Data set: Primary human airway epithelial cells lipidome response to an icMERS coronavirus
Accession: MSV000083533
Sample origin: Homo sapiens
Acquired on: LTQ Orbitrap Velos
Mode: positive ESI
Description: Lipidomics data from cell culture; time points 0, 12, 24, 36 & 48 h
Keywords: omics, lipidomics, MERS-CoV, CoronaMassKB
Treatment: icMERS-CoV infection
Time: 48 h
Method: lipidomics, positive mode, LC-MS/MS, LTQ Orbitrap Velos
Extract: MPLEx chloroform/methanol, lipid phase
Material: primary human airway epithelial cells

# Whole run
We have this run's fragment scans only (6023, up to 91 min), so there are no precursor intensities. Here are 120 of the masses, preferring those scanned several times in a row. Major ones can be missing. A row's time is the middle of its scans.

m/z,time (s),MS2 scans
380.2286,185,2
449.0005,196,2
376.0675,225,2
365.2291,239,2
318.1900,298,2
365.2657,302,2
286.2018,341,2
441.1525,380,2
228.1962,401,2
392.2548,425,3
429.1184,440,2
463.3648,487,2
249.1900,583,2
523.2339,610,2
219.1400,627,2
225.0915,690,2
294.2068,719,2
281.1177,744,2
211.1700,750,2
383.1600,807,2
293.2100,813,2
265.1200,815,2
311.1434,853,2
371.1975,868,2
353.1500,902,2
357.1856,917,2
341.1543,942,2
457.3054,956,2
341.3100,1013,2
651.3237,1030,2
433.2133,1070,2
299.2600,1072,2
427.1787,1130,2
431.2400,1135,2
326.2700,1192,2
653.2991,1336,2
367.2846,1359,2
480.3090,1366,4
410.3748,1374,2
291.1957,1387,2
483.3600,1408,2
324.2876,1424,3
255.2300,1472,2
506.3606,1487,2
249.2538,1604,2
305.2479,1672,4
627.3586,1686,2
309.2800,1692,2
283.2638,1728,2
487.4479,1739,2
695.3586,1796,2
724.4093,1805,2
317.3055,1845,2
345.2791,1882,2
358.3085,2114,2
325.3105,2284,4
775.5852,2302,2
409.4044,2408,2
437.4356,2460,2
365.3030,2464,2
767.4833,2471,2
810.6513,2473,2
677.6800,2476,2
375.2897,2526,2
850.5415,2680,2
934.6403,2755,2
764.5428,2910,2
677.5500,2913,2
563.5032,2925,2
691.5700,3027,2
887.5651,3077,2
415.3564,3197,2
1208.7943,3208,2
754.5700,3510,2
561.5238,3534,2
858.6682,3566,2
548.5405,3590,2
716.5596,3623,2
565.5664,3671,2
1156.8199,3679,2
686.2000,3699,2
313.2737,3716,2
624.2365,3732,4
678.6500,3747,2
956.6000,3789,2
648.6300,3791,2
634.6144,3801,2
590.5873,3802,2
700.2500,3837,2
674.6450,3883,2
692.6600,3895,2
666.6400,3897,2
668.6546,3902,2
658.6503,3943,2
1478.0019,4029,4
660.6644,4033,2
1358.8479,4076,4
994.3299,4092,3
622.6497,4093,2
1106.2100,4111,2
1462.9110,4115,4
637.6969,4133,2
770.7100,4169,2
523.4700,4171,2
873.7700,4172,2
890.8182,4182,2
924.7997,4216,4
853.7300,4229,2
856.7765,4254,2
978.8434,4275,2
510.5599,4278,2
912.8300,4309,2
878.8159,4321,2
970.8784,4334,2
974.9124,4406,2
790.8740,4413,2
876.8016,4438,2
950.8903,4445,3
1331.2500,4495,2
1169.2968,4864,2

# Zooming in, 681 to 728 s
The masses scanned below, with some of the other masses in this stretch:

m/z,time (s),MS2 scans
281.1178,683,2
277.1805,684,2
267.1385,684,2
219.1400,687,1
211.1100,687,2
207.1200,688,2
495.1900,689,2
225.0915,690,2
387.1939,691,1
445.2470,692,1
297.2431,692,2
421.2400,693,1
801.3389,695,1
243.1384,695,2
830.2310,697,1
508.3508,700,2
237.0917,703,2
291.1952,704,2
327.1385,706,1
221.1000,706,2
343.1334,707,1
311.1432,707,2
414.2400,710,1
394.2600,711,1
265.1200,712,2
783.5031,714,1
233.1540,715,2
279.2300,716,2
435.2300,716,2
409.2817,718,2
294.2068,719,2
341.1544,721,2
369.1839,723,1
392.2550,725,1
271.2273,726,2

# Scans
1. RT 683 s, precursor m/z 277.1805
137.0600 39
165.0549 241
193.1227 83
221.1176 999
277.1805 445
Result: Likely formula C17H24O3 ([M+H]+, ion C17H25O3+). (p = 0.82).
Assigned peaks: m/z 277.1805 C17H25O3+ (precursor); m/z 221.1176 C13H17O3+ (loss of C4H8); m/z 193.1227 C12H17O2+ (loss of C5H8O); m/z 165.0549 C9H9O3+

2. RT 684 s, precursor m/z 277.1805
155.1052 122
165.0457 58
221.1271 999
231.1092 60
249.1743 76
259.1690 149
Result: The ion is C17H25O3+. A better scan would help confirm this. Much of the strong signal is not assigned to this ion.

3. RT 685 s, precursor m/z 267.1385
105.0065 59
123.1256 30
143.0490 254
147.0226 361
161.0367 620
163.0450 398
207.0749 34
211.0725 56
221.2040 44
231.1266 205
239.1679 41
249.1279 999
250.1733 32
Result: The ion is C18H19O2+. A better scan would help confirm this. Much of the strong signal is not assigned to this ion.

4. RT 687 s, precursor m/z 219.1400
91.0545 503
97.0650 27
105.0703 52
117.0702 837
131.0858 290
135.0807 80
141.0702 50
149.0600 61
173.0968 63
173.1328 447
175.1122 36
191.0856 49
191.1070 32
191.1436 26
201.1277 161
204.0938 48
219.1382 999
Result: Likely formula C14H18O2 ([M+H]+, ion C14H19O2+). (p = 0.75).
Assigned peaks: m/z 219.1382 C14H19O2+ (precursor); m/z 201.1277 C14H17O+ (loss of H2O); m/z 175.1122 C12H15O+ (loss of C2H4O); m/z 173.1328 C13H17+ (loss of CH2O2); m/z 173.0968 C12H13O+ (loss of C2H6O); m/z 149.0600 C9H9O2+ (loss of C5H10); m/z 141.0702 C11H9+; m/z 135.0807 C9H11O+ (loss of C5H8O); m/z 131.0858 C10H11+ (loss of C4H8O2); m/z 117.0702 C9H9+; m/z 105.0703 C8H9+; m/z 91.0545 C7H7+

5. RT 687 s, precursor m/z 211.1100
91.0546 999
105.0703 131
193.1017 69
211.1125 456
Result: Formula candidates: C8H20O4P+, score 0.72; C13H16NaO+, score 0.12. If right, neutral C8H19O4P, [M+H]+. If C8H20O4P+: fragments: 105.0703 C8H9+, 91.0546 C7H7+.

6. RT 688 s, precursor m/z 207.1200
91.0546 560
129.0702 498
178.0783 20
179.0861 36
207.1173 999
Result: Formula candidates: C13H19S+, score 0.77. If C13H19S+: fragments: 129.0702 C10H9+, 91.0546 C7H7+.

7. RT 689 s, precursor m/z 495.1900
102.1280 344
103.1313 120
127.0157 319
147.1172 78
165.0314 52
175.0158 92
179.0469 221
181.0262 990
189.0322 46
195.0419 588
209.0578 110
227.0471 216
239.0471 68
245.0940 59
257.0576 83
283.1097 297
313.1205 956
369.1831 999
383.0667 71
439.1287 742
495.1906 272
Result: Neutral losses: C4H8 to 439.1287. By mass alone: 147.1172 C11H15+, 102.1280 C6H16N+.

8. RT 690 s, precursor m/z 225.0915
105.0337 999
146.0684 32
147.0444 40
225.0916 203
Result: [M+H]+ of C15H12O2; a weak lead is Dibenzoylmethane, O=C(CC(=O)c1ccccc1)c1ccccc1 or something close to it. (p = 0.55). Likely class: Linear 1,3-diarylpropanoids.
Assigned peaks: m/z 225.0916 C15H13O2+ (precursor); m/z 105.0337 C7H5O+
Structure candidates for C15H12O2 [M+H]+, most likely first: Dibenzoylmethane, O=C(CC(=O)c1ccccc1)c1ccccc1 (37%); not listed (63%)

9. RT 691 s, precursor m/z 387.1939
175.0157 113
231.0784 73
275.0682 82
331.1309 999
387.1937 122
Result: Neutral losses: C4H8 to 331.1309. Formula candidates: C19H32O6P+, score 0.32. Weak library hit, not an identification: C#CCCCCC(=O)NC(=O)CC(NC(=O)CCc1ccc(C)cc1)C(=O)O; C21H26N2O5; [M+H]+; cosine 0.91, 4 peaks.

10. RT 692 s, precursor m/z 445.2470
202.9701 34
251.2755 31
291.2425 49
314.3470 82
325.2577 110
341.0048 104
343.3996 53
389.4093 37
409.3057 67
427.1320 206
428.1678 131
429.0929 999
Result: Reads as siloxane background ion. A better scan would help confirm this. (p = 0.82)

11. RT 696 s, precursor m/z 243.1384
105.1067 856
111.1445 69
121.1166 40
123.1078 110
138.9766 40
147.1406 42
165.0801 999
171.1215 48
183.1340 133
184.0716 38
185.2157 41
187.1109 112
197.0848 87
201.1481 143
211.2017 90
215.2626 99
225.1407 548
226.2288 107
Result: The ion is C16H19O2+. A better scan would help confirm this. Much of the strong signal is not assigned to this ion.

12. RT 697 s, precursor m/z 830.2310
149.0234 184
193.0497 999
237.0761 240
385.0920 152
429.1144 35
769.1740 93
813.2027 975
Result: [M+NH4]+ of C42H36O17; a weak lead is O=C1OCCOCCOC(=O)c2ccc(cc2)C(=O)OCCOC(=O)c2ccc(cc2)C(=O)OCCOC(=O)c2ccc(cc2)C(=O)OCCOC(=O)c2ccc1cc2 or something close to it. (p = 0.51).
Assigned peaks: m/z 813.2027 C42H37O17+ (loss of NH3); m/z 769.1740 C40H33O16+ (loss of C2H7NO); m/z 385.0920 C20H17O8+; m/z 237.0761 C12H13O5+; m/z 193.0497 C10H9O4+; m/z 149.0234 C8H5O3+
Structure candidates for C42H36O17 [M+NH4]+, most likely first: O=C1OCCOCCOC(=O)c2ccc(cc2)C(=O)OCCOC(=O)c2ccc(cc2)C(=O)OCCOC(=O)c2ccc(cc2)C(=O)OCCOC(=O)c2ccc1cc2 (41%); not listed (59%)

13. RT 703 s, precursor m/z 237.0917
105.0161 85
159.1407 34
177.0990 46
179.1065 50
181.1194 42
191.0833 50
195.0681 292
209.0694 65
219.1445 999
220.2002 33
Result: The ion is C16H13O2+. A better scan would help confirm this. Much of the strong signal is not assigned to this ion.

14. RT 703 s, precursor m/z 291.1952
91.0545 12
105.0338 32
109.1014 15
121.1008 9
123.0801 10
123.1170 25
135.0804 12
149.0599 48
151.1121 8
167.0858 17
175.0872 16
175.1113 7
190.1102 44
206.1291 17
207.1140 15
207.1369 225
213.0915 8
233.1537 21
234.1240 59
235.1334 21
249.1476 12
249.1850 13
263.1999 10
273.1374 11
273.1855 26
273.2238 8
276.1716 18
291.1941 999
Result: Ion formula probably C18H27O3+. The call may need more than this one scan.

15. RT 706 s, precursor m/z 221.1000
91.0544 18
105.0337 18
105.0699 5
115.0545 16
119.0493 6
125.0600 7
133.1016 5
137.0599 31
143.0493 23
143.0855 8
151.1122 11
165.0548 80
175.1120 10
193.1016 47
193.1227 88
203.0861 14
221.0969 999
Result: By mass alone: 143.0855 C11H11+, 133.1016 C10H13+, 115.0545 C9H7+, 105.0699 C8H9+, 91.0544 C7H7+. Commonly read as 91.0544 (benzyl or tropylium), though other structures fit.

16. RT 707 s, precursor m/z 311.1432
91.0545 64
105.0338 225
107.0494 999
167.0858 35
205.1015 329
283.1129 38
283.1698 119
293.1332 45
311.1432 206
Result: Formula candidates: C23H19O+, score 0.86; C15H23N2O3S+, score 0.14. If C23H19O+: assigned product ions: 293.1332 C23H17+, 205.1015 C16H13+, 107.0494 C7H7O+, 105.0338 C7H5O+, 91.0545 C7H7+.

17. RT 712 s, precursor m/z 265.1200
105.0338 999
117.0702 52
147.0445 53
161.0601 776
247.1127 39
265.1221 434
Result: Ion formula probably C18H17O2+. (p = 0.69).
Assigned peaks: m/z 265.1221 C18H17O2+ (precursor); m/z 161.0601 C10H9O2+; m/z 147.0445 C9H7O2+; m/z 117.0702 C9H9+; m/z 105.0338 C7H5O+

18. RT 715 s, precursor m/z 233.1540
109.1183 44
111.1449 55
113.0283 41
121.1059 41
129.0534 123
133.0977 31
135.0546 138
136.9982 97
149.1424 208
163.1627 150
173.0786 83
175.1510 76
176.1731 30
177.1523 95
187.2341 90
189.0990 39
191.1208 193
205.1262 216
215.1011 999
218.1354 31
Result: The ion is C15H21O2+. A better scan would help confirm this. Much of the strong signal is not assigned to this ion.

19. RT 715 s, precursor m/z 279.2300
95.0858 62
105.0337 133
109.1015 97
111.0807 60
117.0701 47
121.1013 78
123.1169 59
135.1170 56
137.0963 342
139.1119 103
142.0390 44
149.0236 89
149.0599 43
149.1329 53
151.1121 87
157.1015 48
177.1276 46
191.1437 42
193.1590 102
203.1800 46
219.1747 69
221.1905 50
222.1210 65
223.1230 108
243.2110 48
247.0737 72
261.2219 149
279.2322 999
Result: The ion is C18H31O2+. (p = 1.00).
Assigned peaks: m/z 279.2322 C18H31O2+ (precursor); m/z 261.2219 C18H29O+ (loss of H2O); m/z 243.2110 C18H27+ (loss of 2 H2O); m/z 221.1905 C15H25O+ (loss of C3H6O); m/z 219.1747 C15H23O+ (loss of C3H8O); m/z 203.1800 C15H23+ (loss of C3H8O2); m/z 193.1590 C13H21O+ (loss of C5H10O); m/z 191.1437 C13H19O+ (loss of C5H12O); m/z 177.1276 C12H17O+; m/z 151.1121 C10H15O+; m/z 149.1329 C11H17+; m/z 139.1119 C9H15O+; m/z 137.0963 C9H13O+; m/z 135.1170 C10H15+; m/z 123.1169 C9H15+; m/z 121.1013 C9H13+; m/z 117.0701 C9H9+; m/z 111.0807 C7H11O+; m/z 109.1015 C8H13+; m/z 105.0337 C7H5O+; m/z 95.0858 C7H11+

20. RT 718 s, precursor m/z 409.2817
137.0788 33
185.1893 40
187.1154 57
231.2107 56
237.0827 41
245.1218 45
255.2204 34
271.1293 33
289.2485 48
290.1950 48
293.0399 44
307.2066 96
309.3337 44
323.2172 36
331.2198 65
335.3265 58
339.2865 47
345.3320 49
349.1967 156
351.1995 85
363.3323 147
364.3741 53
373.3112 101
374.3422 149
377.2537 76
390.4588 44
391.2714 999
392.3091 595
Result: Ion formula probably C21H37N4O4+. Another ion of the same compound would help confirm this.

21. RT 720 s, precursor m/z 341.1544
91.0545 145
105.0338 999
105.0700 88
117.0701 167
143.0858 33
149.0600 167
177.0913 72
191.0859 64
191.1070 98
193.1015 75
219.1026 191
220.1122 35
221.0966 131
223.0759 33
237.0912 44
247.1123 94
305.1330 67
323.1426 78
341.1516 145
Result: Ion formula probably C24H21O2+. (p = 0.86).
Assigned peaks: m/z 341.1516 C24H21O2+ (precursor); m/z 323.1426 C24H19O+ (loss of H2O); m/z 305.1330 C24H17+ (loss of 2 H2O); m/z 247.1123 C18H15O+ (loss of C6H6O); m/z 237.0912 C16H13O2+; m/z 221.0966 C16H13O+; m/z 193.1015 C15H13+; m/z 191.1070 C12H15O2+; m/z 191.0859 C15H11+; m/z 177.0913 C11H13O2+; m/z 149.0600 C9H9O2+; m/z 117.0701 C9H9+; m/z 105.0700 C8H9+; m/z 105.0338 C7H5O+; m/z 91.0545 C7H7+

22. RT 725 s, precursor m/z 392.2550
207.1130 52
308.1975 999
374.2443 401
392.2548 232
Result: Likely formula C21H33N3O4 ([M+H]+, ion C21H34N3O4+). (p = 0.99). Likely class: Benzene and substituted derivatives.
Assigned peaks: m/z 392.2548 C21H34N3O4+ (precursor); m/z 374.2443 C21H32N3O3+ (loss of H2O); m/z 308.1975 C16H26N3O3+ (loss of C5H8O); m/z 207.1130 C11H15N2O2+
Structure candidates for C21H33N3O4 [M+H]+, most likely first: CC(C)(C)C(=O)Nc1cc(NC(=O)C(C)(C)C)c(O)c(NC(=O)C(C)(C)C)c1 (in silico) (4%); CC(C)CC(=O)Nc1cc(NC(=O)CC(C)C)c(O)c(NC(=O)CC(C)C)c1 (in silico) (4%); CCCCC(=O)Nc1cc(NC(=O)CCCC)c(O)c(NC(=O)CCCC)c1 (in silico) (3%); not listed (89%)

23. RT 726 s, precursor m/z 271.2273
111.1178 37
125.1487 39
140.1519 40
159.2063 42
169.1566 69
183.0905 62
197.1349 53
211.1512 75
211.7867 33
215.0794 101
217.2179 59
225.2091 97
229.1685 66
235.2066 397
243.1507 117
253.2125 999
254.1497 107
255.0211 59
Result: Ion formula probably C16H31O3+. Much of the strong signal is not assigned to this ion.

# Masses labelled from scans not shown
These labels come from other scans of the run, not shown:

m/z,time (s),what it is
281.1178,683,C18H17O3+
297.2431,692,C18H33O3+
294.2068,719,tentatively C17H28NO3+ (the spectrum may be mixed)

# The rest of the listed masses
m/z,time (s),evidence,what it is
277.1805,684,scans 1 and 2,probably C17H24O3 [M+H]+
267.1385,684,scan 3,probably C18H19O2+ (the spectrum may be mixed)
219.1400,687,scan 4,probably C14H18O2 [M+H]+
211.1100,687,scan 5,unlabelled
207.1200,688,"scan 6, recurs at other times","unlabelled (perhaps background, or a peak's tail)"
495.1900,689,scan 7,unlabelled
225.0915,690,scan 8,"tentatively Dibenzoylmethane or an isomer, C15H12O2 [M+H]+"
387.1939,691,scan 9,unlabelled
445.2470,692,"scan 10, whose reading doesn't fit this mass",unlabelled
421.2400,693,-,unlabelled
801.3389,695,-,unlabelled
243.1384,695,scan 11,probably C16H19O2+ (the spectrum may be mixed)
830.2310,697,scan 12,"tentatively O=C1OCCOCCOC(=O)c2ccc(cc2)C(=O)OCCOC(=O)c2ccc(cc2)C(=O)OCCOC(=O)c2ccc(cc2)C(=O)OCCOC(=O)c2ccc1cc2 or an isomer, C42H36O17 [M+NH4]+, usually a lab contaminant"
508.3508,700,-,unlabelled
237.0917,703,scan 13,probably C16H13O2+ (the spectrum may be mixed)
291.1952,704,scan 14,tentatively C18H27O3+
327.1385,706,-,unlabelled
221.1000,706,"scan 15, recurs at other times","unlabelled (perhaps background, or a peak's tail)"
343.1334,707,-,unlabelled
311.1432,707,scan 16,unlabelled
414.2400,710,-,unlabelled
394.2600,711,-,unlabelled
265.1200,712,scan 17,tentatively C18H17O2+
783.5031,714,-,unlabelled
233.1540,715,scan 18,probably C15H21O2+ (the spectrum may be mixed)
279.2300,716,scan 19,C18H31O2+
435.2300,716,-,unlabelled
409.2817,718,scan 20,tentatively C21H37N4O4+
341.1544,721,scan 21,tentatively C24H21O2+
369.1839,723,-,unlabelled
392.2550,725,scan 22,probably C21H33N3O4 [M+H]+
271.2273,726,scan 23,tentatively C16H31O3+ (the spectrum may be mixed)